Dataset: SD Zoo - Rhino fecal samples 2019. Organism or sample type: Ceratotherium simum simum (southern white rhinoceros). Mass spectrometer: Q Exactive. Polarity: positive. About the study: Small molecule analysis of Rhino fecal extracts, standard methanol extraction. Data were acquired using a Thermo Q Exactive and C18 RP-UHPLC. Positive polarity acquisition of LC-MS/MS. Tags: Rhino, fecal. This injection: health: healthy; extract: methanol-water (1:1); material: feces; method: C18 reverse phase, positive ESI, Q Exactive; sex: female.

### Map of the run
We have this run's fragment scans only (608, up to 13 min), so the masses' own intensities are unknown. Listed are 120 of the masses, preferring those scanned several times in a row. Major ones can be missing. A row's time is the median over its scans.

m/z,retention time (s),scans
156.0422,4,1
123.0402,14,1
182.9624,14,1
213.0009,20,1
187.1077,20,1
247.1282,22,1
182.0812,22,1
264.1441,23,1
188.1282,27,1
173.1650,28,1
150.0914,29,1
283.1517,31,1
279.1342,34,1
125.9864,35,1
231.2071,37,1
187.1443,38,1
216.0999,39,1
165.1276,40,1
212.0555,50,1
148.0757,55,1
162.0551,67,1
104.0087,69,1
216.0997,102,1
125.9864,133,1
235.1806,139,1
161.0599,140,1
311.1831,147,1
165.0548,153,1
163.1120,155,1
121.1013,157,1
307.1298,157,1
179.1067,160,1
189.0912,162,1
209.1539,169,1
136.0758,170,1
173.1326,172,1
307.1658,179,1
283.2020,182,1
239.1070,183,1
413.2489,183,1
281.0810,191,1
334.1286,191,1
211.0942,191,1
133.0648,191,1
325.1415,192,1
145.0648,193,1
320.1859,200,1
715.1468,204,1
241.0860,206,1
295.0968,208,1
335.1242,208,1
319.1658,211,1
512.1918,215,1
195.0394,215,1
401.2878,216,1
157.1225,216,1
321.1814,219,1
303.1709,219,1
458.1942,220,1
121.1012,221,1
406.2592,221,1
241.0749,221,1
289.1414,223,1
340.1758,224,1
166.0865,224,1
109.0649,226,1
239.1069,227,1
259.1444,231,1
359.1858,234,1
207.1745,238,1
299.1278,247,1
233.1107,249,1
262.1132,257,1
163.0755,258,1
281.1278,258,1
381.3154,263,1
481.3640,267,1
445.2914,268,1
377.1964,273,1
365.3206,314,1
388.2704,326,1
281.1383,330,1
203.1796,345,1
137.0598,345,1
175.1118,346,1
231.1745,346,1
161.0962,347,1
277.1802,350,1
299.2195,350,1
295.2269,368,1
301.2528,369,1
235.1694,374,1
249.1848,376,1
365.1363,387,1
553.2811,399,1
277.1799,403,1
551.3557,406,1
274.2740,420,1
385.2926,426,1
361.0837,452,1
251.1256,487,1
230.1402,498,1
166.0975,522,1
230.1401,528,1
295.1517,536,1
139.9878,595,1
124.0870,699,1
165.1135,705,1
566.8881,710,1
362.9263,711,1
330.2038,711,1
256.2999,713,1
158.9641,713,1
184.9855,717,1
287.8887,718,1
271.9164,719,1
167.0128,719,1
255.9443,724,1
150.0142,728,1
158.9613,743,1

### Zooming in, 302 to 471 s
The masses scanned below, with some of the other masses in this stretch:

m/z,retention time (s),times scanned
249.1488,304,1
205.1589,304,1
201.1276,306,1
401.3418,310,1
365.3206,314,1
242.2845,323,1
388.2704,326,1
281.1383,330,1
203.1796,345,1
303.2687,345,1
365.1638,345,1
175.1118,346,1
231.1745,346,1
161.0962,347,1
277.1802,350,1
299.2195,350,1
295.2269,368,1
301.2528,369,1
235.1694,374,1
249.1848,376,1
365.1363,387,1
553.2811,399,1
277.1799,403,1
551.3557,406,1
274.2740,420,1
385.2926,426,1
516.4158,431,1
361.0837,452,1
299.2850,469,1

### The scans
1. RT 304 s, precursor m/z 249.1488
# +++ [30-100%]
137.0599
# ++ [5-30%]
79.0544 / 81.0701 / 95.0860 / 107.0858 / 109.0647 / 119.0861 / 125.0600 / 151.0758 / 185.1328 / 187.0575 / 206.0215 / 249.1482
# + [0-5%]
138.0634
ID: Ion formula C15H21O3+; adduct and structure open. Confidence 1.00.
Peaks: m/z 79.0544 C6H7+ (loss of C9H14O3); m/z 81.0701 C6H9+ (loss of C9H12O3); m/z 95.0860 C7H11+ (loss of C8H10O3); m/z 107.0858 C8H11+ (loss of C7H10O3); m/z 109.0647 C7H9O+ (loss of C8H12O2); m/z 119.0861 C9H11+ (loss of C6H10O3); m/z 125.0600 C7H9O2+ (loss of C8H12O); m/z 137.0599 C8H9O2+ (loss of C7H12O); m/z 151.0758 C9H11O2+ (loss of C6H10O); m/z 185.1328 C14H17+ (loss of CH2O2 + H2O); m/z 249.1482 C15H21O3+ (precursor)

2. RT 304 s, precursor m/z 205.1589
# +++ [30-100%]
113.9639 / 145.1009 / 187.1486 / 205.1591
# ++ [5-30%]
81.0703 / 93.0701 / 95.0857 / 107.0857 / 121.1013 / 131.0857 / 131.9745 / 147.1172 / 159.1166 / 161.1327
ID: Ion formula C14H21O+; adduct and structure open. Confidence 1.00.
Peaks: m/z 81.0703 C6H9+ (loss of C8H12O); m/z 93.0701 C7H9+ (loss of C7H12O); m/z 95.0857 C7H11+ (loss of C7H10O); m/z 107.0857 C8H11+ (loss of C6H10O); m/z 121.1013 C9H13+ (loss of C5H8O); m/z 131.0857 C10H11+ (loss of C4H10O); m/z 145.1009 C11H13+ (loss of C3H8O); m/z 147.1172 C11H15+ (loss of C3H6O); m/z 159.1166 C12H15+ (loss of C2H6O); m/z 161.1327 C12H17+ (loss of C2H4O); m/z 187.1486 C14H19+ (loss of H2O); m/z 205.1591 C14H21O+ (precursor)

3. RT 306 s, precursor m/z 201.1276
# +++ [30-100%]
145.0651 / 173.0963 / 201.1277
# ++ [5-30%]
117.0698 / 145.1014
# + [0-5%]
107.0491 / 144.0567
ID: Ion formula C14H17O+; adduct and structure open. Confidence 1.00.
Peaks: m/z 107.0491 C7H7O+ (loss of C7H10); m/z 117.0698 C9H9+ (loss of C5H8O); m/z 145.0651 C10H9O+ (loss of C4H8); m/z 145.1014 C11H13+ (loss of C3H4O); m/z 173.0963 C12H13O+ (loss of C2H4); m/z 201.1277 C14H17O+ (precursor)

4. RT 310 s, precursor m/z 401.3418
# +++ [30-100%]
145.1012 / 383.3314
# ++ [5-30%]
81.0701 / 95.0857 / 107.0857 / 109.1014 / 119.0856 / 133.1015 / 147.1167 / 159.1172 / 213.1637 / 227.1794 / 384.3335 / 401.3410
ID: Ion formula C27H45O2+; adduct and structure open. Confidence 1.00.
Peaks: m/z 81.0701 C6H9+; m/z 95.0857 C7H11+; m/z 107.0857 C8H11+; m/z 109.1014 C8H13+; m/z 119.0856 C9H11+; m/z 133.1015 C10H13+; m/z 145.1012 C11H13+; m/z 147.1167 C11H15+; m/z 159.1172 C12H15+; m/z 213.1637 C16H21+ (loss of C11H24O2); m/z 227.1794 C17H23+ (loss of C10H22O2); m/z 383.3314 C27H43O+ (loss of H2O); m/z 401.3410 C27H45O2+ (precursor)

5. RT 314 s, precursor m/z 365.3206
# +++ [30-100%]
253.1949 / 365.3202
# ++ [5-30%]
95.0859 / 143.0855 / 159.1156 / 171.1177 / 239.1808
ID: Best ion formula, uncertain: C27H41+. Confidence 0.82.
Peaks: m/z 95.0859 C7H11+; m/z 143.0855 C11H11+; m/z 171.1177 C13H15+ (loss of C14H26); m/z 253.1949 C19H25+ (loss of C8H16); m/z 365.3202 C27H41+ (precursor)

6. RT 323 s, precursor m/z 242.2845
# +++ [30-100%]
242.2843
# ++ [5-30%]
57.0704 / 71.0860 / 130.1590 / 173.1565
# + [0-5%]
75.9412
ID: Ion formula C16H36N+; adduct and structure open. Confidence 1.00.
Peaks: m/z 57.0704 C4H9+ (loss of C12H27N); m/z 71.0860 C5H11+ (loss of C11H25N); m/z 130.1590 C8H20N+ (loss of C8H16); m/z 242.2843 C16H36N+ (precursor)

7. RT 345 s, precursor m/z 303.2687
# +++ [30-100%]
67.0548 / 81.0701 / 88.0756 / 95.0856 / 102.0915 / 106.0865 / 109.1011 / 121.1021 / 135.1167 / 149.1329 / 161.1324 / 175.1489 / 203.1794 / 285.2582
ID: Mass differences fit H2O to 285.2582. Low-mass fragments fit 161.1324 C12H17+, 149.1329 C11H17+, 135.1167 C10H15+, 109.1011 C8H13+, 102.0915 C5H12NO+, 95.0856 C7H11+, 88.0756 C4H10NO+, 81.0701 C6H9+, 67.0548 C5H7+.

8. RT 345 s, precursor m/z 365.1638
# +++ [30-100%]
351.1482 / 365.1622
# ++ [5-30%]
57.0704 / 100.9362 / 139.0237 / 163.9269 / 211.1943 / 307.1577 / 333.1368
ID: Mass differences fit CH4O to 333.1368. Low-mass fragments fit 57.0704 C4H9+. Candidate ion formulas, none certain: C16H29O7S+ 0.17.

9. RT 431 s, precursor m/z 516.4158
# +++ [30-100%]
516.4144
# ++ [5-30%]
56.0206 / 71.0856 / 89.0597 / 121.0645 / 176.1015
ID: C29H55N3NaO3+; most likely C29H55N3O3 as [M+Na]+. No structure assigned. Another ion of the same compound would help confirm this. Confidence 0.76.
Peaks: m/z 71.0856 C5H11+; m/z 121.0645 C8H9O+; m/z 516.4144 C29H55N3NaO3+ (precursor)

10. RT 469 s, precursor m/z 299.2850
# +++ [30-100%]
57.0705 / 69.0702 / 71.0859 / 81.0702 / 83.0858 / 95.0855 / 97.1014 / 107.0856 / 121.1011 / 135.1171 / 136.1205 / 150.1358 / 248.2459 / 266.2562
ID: Low-mass fragments fit 97.1014 C7H13+, 95.0855 C7H11+, 83.0858 C6H11+, 81.0702 C6H9+, 71.0859 C5H11+, 69.0702 C5H9+.

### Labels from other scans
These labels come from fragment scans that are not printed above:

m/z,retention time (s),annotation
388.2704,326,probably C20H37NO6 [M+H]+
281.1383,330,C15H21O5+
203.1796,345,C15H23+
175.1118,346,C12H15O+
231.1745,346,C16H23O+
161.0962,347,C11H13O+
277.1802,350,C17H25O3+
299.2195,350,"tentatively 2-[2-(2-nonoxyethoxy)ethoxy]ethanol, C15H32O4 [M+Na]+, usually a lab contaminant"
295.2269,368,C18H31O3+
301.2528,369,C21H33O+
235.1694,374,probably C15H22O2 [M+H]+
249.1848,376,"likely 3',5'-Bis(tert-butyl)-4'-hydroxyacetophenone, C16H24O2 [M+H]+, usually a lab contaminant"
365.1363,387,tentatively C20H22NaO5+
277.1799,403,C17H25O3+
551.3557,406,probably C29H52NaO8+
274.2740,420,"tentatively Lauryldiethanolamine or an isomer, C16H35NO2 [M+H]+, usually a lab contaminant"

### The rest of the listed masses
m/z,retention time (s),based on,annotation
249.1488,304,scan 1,C15H21O3+
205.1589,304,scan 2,C14H21O+
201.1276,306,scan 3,C14H17O+
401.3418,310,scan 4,C27H45O2+
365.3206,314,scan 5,tentatively C27H41+
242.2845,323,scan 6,C16H36N+
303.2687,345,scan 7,unknown
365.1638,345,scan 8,unknown
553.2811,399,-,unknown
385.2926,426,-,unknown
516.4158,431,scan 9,probably C29H55N3O3 [M+Na]+
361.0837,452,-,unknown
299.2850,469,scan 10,unknown